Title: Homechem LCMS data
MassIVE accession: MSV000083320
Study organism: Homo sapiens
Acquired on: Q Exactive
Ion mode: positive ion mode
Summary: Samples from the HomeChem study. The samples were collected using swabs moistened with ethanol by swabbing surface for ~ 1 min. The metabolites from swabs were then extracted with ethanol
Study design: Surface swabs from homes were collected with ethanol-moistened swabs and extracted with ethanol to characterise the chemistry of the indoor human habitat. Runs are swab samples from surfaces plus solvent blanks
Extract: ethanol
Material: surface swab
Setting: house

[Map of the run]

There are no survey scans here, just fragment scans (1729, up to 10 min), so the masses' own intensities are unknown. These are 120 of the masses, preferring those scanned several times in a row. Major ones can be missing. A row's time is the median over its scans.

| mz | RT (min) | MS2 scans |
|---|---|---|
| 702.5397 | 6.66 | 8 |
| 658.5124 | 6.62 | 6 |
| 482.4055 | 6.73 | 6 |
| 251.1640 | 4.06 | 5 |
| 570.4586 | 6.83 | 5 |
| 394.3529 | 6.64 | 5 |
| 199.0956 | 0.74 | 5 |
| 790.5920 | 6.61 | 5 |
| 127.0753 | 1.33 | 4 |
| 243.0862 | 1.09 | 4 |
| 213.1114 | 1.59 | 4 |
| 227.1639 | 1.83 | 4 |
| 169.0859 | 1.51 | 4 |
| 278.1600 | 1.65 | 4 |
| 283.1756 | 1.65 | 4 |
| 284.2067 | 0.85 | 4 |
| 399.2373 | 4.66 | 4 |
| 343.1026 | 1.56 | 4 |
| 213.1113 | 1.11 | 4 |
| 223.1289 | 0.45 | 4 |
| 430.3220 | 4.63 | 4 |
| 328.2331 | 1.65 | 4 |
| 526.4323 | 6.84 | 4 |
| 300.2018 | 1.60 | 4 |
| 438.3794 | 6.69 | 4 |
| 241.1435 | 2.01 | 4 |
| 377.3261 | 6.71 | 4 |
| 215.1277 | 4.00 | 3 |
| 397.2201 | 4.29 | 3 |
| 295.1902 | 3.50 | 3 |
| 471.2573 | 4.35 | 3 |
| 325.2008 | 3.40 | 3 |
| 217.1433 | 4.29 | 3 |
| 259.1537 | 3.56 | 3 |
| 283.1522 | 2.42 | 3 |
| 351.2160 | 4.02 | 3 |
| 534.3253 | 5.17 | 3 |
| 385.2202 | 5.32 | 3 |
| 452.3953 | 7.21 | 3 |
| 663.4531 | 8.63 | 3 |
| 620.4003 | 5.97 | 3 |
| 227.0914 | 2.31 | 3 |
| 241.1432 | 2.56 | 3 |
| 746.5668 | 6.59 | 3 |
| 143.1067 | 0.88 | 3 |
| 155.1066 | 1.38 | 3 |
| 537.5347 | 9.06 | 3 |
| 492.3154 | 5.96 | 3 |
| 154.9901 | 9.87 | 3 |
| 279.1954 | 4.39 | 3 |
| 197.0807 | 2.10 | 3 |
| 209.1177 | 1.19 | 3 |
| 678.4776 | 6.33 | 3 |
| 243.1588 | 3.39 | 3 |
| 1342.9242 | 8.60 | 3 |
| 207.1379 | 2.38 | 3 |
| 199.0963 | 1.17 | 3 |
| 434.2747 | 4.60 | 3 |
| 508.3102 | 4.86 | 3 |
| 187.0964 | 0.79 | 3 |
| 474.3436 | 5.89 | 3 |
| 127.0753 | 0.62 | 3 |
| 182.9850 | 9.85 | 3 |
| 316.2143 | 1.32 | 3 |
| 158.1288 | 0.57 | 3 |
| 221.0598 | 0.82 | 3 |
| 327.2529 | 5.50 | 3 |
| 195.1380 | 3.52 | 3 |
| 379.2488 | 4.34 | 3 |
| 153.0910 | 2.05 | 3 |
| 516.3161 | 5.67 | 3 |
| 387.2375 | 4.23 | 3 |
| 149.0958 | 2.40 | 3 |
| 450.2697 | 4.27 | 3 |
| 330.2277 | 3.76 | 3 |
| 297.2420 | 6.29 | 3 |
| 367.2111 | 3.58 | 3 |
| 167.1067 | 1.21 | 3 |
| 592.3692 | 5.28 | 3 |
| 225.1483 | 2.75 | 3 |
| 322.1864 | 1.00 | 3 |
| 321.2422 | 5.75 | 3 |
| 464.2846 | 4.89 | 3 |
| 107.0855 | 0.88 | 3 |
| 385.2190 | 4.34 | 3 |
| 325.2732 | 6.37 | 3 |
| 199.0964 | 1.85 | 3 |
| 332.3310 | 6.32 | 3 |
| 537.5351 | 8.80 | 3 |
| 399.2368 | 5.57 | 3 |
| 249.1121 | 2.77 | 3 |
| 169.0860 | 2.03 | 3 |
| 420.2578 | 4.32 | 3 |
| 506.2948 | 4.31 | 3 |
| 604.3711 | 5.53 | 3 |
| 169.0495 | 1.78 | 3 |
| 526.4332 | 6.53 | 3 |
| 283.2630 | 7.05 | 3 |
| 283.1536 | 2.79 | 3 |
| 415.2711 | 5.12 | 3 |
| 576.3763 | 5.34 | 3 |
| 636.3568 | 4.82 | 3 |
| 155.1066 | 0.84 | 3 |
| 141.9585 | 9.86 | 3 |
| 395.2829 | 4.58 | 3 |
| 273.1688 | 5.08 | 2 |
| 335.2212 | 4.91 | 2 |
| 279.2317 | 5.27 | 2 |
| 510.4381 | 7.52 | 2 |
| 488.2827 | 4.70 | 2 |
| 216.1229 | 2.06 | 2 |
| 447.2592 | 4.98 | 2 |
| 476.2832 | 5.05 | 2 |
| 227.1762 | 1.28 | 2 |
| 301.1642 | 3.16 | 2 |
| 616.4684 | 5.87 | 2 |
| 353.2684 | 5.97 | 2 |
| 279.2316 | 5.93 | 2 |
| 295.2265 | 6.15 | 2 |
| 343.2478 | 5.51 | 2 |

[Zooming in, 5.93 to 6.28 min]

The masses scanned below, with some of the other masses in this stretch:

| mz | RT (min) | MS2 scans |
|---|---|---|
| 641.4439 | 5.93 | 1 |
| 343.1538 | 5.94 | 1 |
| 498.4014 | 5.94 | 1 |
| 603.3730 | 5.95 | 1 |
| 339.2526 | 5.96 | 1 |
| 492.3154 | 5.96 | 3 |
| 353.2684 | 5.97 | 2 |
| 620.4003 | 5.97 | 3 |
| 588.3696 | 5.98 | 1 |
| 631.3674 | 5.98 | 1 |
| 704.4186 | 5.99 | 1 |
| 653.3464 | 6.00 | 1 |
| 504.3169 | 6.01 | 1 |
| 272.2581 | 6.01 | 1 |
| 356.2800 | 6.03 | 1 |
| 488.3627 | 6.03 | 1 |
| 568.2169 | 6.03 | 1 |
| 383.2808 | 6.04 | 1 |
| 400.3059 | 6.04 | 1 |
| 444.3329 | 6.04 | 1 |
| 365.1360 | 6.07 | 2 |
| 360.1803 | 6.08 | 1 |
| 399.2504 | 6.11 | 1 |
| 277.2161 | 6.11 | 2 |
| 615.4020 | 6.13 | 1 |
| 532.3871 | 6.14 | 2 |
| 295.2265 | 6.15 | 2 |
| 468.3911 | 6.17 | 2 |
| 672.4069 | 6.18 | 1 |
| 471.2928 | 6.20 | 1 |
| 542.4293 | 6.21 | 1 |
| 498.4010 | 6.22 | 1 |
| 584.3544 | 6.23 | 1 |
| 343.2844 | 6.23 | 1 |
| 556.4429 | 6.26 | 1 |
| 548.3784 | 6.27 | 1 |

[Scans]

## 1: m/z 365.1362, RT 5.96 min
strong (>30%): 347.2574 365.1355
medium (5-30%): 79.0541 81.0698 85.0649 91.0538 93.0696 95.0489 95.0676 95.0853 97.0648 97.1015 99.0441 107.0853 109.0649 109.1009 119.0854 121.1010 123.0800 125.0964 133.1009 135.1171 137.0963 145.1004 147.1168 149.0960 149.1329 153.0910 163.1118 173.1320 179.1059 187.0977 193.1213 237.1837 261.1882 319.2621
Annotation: Ion formula probably C20H22NaO5+. This scan alone may not settle the call.
Peak assignments:
79.0541 = C6H7+
81.0698 = C6H9+
85.0649 = C5H9O+
91.0538 = C7H7+
93.0696 = C7H9+
95.0489 = C6H7O+
95.0853 = C7H11+
97.0648 = C6H9O+
97.1015 = C7H13+
99.0441 = C5H7O2+
107.0853 = C8H11+
109.0649 = C7H9O+
109.1009 = C8H13+
119.0854 = C9H11+
133.1009 = C10H13+
135.1171 = C10H15+
137.0963 = C9H13O+
145.1004 = C11H13+
147.1168 = C11H15+
149.0960 = C10H13O+
149.1329 = C11H17+
153.0910 = C9H13O2+
163.1118 = C11H15O+
173.1320 = C13H17+
179.1059 = C11H15O2+
193.1213 = C12H17O2+
365.1355 = precursor

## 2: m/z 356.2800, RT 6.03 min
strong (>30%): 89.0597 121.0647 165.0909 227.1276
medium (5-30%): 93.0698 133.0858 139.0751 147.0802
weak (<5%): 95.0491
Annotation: [M+NH4]+ of C20H34O4; best candidate, uncertain: CC(C)(C)CC(C)(C)c1ccc(OCCOCCOCCO)cc1.
Ranked candidates for C20H34O4 [M+NH4]+:
0.63 CC(C)(C)CC(C)(C)c1ccc(OCCOCCOCCO)cc1
0.06 CCCCCC(C)(C)c1ccc(OCCOCCOCCO)cc1
0.31 not listed
Peak assignments:
93.0698 = C7H9+
95.0491 = C6H7O+
121.0647 = C8H9O+
139.0751 = C8H11O2+
147.0802 = C10H11O+
165.0909 = C10H13O2+
227.1276 = C12H19O4+

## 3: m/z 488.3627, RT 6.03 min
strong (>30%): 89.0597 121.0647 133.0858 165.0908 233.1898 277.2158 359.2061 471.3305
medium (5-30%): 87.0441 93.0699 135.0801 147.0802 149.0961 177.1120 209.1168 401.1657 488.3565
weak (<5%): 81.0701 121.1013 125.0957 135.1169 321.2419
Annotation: Small ions: 149.0961 C10H13O+, 133.0858 C6H13O3+, 121.0647 C8H9O+, 93.0699 C7H9+, 89.0597 C4H9O2+, 87.0441 C4H7O2+. Commonly read as 133.0858 (polyethylene glycol unit), 89.0597 (polyethylene glycol unit), though other structures fit.

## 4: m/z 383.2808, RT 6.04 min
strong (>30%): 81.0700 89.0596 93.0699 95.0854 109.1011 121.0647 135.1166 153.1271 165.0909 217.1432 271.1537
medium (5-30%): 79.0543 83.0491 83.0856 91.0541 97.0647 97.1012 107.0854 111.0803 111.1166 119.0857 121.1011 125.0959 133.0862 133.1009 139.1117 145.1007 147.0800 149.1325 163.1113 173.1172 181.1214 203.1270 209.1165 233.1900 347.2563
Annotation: Small ions: 173.1172 C9H17O3+, 163.1113 C11H15O+, 153.1271 C10H17O+, 149.1325 C11H17+, 145.1007 C11H13+, 139.1117 C9H15O+, 135.1166 C10H15+, 133.1009 C10H13+, 133.0862 C6H13O3+, 121.0647 C8H9O+, 119.0857 C9H11+, 111.1166 C8H15+, 111.0803 C7H11O+, 109.1011 C8H13+, 107.0854 C8H11+, 97.1012 C7H13+, 97.0647 C6H9O+, 95.0854 C7H11+, 93.0699 C7H9+, 91.0541 C7H7+, 89.0596 C4H9O2+, 83.0856 C6H11+, 83.0491 C5H7O+, 81.0700 C6H9+, 79.0543 C6H7+. Commonly read as 133.0862 (polyethylene glycol unit), 89.0596 (polyethylene glycol unit), though other structures fit.

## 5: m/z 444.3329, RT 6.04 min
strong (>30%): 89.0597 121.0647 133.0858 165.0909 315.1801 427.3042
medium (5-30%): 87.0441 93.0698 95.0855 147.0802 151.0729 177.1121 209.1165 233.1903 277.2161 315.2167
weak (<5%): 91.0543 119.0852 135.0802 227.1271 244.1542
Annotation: [M+NH4]+ of C24H42O6, probably CC(C)(C)CC(C)(C)c1ccc(OCCOCCOCCOCCOCCO)cc1. Class: Benzene and substituted derivatives.
Ranked candidates for C24H42O6 [M+NH4]+:
0.75 CC(C)(C)CC(C)(C)c1ccc(OCCOCCOCCOCCOCCO)cc1
0.25 not listed
Peak assignments:
87.0441 = C4H7O2+
91.0543 = C7H7+
93.0698 = C7H9+
95.0855 = C7H11+
119.0852 = C9H11+
121.0647 = C8H9O+
147.0802 = C10H11O+
165.0909 = C10H13O2+
209.1165 = C12H17O3+
227.1271 = C12H19O4+
233.1903 = C16H25O+ (piece *CCOc1ccc(C(C)(C)CC(C)(C)C)cc1)
244.1542 = C12H22NO4+
315.1801 = C16H27O6+ (piece *c1ccc(OCCOCCOCCOCCOCCO)cc1)
315.2167 = C17H31O5+
427.3042 = C24H43O6+

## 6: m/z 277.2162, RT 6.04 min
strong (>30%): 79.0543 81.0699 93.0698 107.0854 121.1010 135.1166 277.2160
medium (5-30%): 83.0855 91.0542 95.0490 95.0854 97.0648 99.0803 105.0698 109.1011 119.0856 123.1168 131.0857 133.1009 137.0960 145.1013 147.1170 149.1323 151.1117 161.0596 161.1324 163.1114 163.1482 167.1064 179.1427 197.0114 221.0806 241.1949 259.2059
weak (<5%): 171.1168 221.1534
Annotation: Composition C18H29O2+; not identified further.
Peak assignments:
79.0543 = C6H7+
81.0699 = C6H9+
83.0855 = C6H11+
91.0542 = C7H7+
93.0698 = C7H9+
95.0490 = C6H7O+
95.0854 = C7H11+
97.0648 = C6H9O+
99.0803 = C6H11O+
105.0698 = C8H9+
107.0854 = C8H11+
109.1011 = C8H13+
119.0856 = C9H11+
123.1168 = C9H15+
131.0857 = C10H11+
133.1009 = C10H13+
135.1166 = C10H15+
137.0960 = C9H13O+
145.1013 = C11H13+
147.1170 = C11H15+
149.1323 = C11H17+
151.1117 = C10H15O+
161.1324 = C12H17+
163.1114 = C11H15O+
163.1482 = C12H19+
167.1064 = C10H15O2+
179.1427 = C12H19O+
221.1534 = C14H21O2+
241.1949 = C18H25+
259.2059 = C18H27O+
277.2160 = precursor

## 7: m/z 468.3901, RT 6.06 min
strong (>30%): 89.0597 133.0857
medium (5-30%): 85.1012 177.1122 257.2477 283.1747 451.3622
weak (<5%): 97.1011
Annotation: Likely formula C24H50O7 ([M+NH4]+, ion C24H54NO7+).
Ranked candidates for C24H50O7 [M+NH4]+:
0.38 Hexaethylene glycol monododecyl ether, CCCCCCCCCCCCOCCOCCOCCOCCOCCOCCO
0.05 CCCCCCCCCCC(C)OCCOCCOCCOCCOCCOCCO (in silico)
0.57 not listed
Peak assignments:
85.1012 = C6H13+
97.1011 = C7H13+
257.2477 = C16H33O2+
283.1747 = C12H27O7+
451.3622 = C24H51O7+

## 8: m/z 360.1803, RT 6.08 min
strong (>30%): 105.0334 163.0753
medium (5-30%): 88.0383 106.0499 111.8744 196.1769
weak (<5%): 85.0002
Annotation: [M+NH4]+ of C20H22O5; best candidate, uncertain: Di(propylene glycol) dibenzoate, CC(COCC(C)OC(=O)c1ccccc1)OC(=O)c1ccccc1. Class: Benzene and substituted derivatives.
Ranked candidates for C20H22O5 [M+NH4]+:
0.51 Di(propylene glycol) dibenzoate, CC(COCC(C)OC(=O)c1ccccc1)OC(=O)c1ccccc1
0.20 2-(2-benzoyloxypropoxy)propyl benzoate, CC(COC(=O)c1ccccc1)OCC(C)OC(=O)c1ccccc1
0.11 2-(1-benzoyloxypropan-2-yloxy)propyl benzoate, CC(COC(=O)c1ccccc1)OC(C)COC(=O)c1ccccc1
0.05 3-(3-benzoyloxypropoxy)propyl benzoate, O=C(OCCCOCCCOC(=O)c1ccccc1)c1ccccc1
0.13 not listed
Peak assignments:
105.0334 = C7H5O+
163.0753 = C10H11O2+

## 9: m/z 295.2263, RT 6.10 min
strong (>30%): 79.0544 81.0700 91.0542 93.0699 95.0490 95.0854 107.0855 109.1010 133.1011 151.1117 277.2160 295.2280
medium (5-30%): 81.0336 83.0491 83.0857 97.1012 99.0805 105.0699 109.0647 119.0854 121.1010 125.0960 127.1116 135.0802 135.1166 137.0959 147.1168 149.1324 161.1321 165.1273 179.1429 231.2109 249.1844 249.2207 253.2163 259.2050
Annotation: Likely formula C18H30O3 ([M+H]+, ion C18H31O3+). Class: Fatty Acyls.
Peak assignments:
79.0544 = C6H7+
81.0336 = C5H5O+
81.0700 = C6H9+
83.0491 = C5H7O+
83.0857 = C6H11+
91.0542 = C7H7+
93.0699 = C7H9+
95.0490 = C6H7O+
95.0854 = C7H11+
97.1012 = C7H13+
99.0805 = C6H11O+
105.0699 = C8H9+
107.0855 = C8H11+
109.0647 = C7H9O+
109.1010 = C8H13+
119.0854 = C9H11+
127.1116 = C8H15O+
133.1011 = C10H13+
135.1166 = C10H15+
137.0959 = C9H13O+
147.1168 = C11H15+
149.1324 = C11H17+
151.1117 = C10H15O+
161.1321 = C12H17+
165.1273 = C11H17O+
179.1429 = C12H19O+
231.2109 = C17H27+
249.1844 = C16H25O2+
249.2207 = C17H29O+
253.2163 = C16H29O2+
259.2050 = C18H27O+
277.2160 = C18H29O2+
295.2280 = precursor

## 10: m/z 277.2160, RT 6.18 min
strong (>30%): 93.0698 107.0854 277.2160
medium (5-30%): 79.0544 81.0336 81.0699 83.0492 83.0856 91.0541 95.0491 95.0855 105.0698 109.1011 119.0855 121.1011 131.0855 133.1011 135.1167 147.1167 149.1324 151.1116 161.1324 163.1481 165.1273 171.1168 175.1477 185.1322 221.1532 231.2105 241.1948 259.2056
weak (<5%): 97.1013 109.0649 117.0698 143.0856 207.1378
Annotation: Appears at about the same time as scan 9, and the two masses fit one molecule, C18H30O3, as [M+H]+ there and [M+H-H2O]+ here. That would make the ion C18H29O2+.
Peak assignments:
79.0544 = C6H7+
81.0336 = C5H5O+
81.0699 = C6H9+
83.0492 = C5H7O+
83.0856 = C6H11+
91.0541 = C7H7+
93.0698 = C7H9+
95.0491 = C6H7O+
95.0855 = C7H11+
97.1013 = C7H13+
105.0698 = C8H9+
107.0854 = C8H11+
109.0649 = C7H9O+
109.1011 = C8H13+
117.0698 = C9H9+
119.0855 = C9H11+
131.0855 = C10H11+
133.1011 = C10H13+
135.1167 = C10H15+
143.0856 = C11H11+
147.1167 = C11H15+
149.1324 = C11H17+
151.1116 = C10H15O+
161.1324 = C12H17+
163.1481 = C12H19+
165.1273 = C11H17O+
175.1477 = C13H19+
207.1378 = C13H19O2+
221.1532 = C14H21O2+
231.2105 = C17H27+
241.1948 = C18H25+
259.2056 = C18H27O+
277.2160 = precursor

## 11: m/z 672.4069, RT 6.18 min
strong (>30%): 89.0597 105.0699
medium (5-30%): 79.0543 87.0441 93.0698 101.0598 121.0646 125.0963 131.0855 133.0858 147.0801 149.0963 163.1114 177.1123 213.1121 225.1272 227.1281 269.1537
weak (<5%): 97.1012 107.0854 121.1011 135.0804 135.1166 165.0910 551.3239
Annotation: Small ions: 163.1114 C11H15O+, 149.0963 C10H13O+, 133.0858 C6H13O3+, 131.0855 C10H11+, 121.0646 C8H9O+, 105.0699 C8H9+, 101.0598 C5H9O2+, 93.0698 C7H9+, 89.0597 C4H9O2+, 87.0441 C4H7O2+, 79.0543 C6H7+. Commonly read as 133.0858 (polyethylene glycol unit), 89.0597 (polyethylene glycol unit), though other structures fit. Tentative formulas, best first: C36H59NNaO9+, score 0.21.

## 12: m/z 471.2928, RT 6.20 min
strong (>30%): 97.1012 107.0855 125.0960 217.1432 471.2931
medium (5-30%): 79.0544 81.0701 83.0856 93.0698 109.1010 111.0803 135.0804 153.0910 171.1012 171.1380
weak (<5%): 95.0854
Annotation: Ion formula probably C25H43O8+. This ion alone may not settle the call.
Peak assignments:
79.0544 = C6H7+
81.0701 = C6H9+
83.0856 = C6H11+
93.0698 = C7H9+
95.0854 = C7H11+
97.1012 = C7H13+
107.0855 = C8H11+
109.1010 = C8H13+
111.0803 = C7H11O+
153.0910 = C9H13O2+
171.1012 = C9H15O3+
171.1380 = C10H19O2+
217.1432 = C11H21O4+
471.2931 = precursor

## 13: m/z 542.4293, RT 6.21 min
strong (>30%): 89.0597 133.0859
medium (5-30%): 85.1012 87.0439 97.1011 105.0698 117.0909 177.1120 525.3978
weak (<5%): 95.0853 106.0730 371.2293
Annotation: Small ions: 133.0859 C6H13O3+, 117.0909 C6H13O2+, 105.0698 C8H9+, 97.1011 C7H13+, 89.0597 C4H9O2+, 87.0439 C4H7O2+, 85.1012 C6H13+. Commonly read as 133.0859 (polyethylene glycol unit), 89.0597 (polyethylene glycol unit), though other structures fit.

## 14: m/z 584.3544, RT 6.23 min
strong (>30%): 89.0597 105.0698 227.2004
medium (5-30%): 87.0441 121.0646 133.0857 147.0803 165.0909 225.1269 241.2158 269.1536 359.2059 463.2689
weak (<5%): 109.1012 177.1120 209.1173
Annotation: Small ions: 133.0857 C6H13O3+, 121.0646 C8H9O+, 105.0698 C8H9+, 89.0597 C4H9O2+, 87.0441 C4H7O2+. Commonly read as 133.0857 (polyethylene glycol unit), 89.0597 (polyethylene glycol unit), though other structures fit.

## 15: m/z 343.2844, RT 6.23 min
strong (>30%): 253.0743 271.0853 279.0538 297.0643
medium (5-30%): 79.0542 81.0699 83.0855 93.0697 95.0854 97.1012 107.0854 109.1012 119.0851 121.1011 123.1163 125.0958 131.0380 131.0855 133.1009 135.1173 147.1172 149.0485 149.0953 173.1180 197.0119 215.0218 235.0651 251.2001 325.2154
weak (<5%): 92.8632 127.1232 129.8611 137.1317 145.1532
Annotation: Ion formula probably C20H39O4+. Some main peaks are unassigned, so the spectrum may be mixed.

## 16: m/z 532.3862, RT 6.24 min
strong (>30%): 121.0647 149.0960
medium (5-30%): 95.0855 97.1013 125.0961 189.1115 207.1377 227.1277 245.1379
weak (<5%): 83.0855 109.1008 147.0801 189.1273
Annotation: Ion formula probably C28H54NO8+.
Peak assignments:
83.0855 = C6H11+
95.0855 = C7H11+
97.1013 = C7H13+
109.1008 = C8H13+
121.0647 = C8H9O+
147.0801 = C10H11O+
149.0960 = C10H13O+
189.1115 = C9H17O4+
189.1273 = C13H17O+
207.1377 = C13H19O2+
227.1277 = C12H19O4+
245.1379 = C12H21O5+

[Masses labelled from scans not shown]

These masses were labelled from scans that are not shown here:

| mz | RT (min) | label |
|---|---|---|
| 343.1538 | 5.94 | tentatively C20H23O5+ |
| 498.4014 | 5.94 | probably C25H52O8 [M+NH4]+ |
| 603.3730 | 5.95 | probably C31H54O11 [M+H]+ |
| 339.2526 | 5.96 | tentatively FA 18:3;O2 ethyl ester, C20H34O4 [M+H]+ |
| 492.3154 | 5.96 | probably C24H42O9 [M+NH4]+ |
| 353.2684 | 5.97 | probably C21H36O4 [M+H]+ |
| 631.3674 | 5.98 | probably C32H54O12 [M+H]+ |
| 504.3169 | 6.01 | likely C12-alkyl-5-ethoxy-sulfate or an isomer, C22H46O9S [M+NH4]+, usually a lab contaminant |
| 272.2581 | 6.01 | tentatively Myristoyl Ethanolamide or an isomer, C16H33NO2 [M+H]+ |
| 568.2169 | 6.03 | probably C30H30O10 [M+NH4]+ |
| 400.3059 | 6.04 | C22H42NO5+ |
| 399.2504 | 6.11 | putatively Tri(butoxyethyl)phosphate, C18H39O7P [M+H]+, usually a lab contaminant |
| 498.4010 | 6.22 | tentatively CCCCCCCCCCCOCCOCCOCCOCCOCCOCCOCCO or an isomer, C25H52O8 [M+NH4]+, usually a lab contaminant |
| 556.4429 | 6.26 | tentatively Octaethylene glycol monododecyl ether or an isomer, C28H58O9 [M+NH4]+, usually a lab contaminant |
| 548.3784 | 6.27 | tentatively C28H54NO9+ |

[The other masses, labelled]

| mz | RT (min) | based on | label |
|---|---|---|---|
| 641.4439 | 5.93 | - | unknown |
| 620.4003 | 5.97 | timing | probably [M+NH4]+ of the molecule that gives 603.3730 (C31H54O11) |
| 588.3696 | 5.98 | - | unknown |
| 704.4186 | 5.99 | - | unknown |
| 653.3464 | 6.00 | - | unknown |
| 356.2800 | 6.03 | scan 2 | tentatively CC(C)(C)CC(C)(C)c1ccc(OCCOCCOCCO)cc1, C20H34O4 [M+NH4]+, usually a lab contaminant |
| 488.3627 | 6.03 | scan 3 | unknown |
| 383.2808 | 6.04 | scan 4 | unknown |
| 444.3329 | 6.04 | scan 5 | likely CC(C)(C)CC(C)(C)c1ccc(OCCOCCOCCOCCOCCO)cc1, C24H42O6 [M+NH4]+, usually a lab contaminant |
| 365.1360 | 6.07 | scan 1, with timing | probably [M+Na]+ of the molecule that gives 360.1803 (tentatively Di(propylene glycol) dibenzoate), usually a lab contaminant |
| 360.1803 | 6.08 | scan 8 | tentatively Di(propylene glycol) dibenzoate, C20H22O5 [M+NH4]+, usually a lab contaminant |
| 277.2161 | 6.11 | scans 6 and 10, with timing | probably [M+H-H2O]+ of the molecule that gives 295.2265 (C18H30O3) |
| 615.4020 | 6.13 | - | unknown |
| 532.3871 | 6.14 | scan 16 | tentatively C28H54NO8+ |
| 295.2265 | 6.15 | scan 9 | probably C18H30O3 [M+H]+ |
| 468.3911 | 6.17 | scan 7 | probably C24H50O7 [M+NH4]+, in a PEG-type series, so probably a contaminant |
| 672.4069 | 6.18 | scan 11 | unknown |
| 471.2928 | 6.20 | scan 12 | tentatively C25H43O8+ |
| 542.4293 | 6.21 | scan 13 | unknown |
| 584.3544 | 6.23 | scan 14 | unknown |
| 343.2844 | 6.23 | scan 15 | tentatively C20H39O4+ (the spectrum may be mixed) |

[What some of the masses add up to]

- At 5.95 min, 2 masses probably come from one molecule, C31H54O11: 603.3730 [M+H]+ and 620.4003 [M+NH4]+.
- At 6.08 min, 2 masses probably come from one molecule, tentatively Di(propylene glycol) dibenzoate (C20H22O5), usually a lab contaminant: 360.1803 [M+NH4]+ and 365.1360 [M+Na]+.
- At 6.15 min, 2 masses probably come from one molecule, C18H30O3: 295.2265 [M+H]+ and 277.2161 [M+H-H2O]+.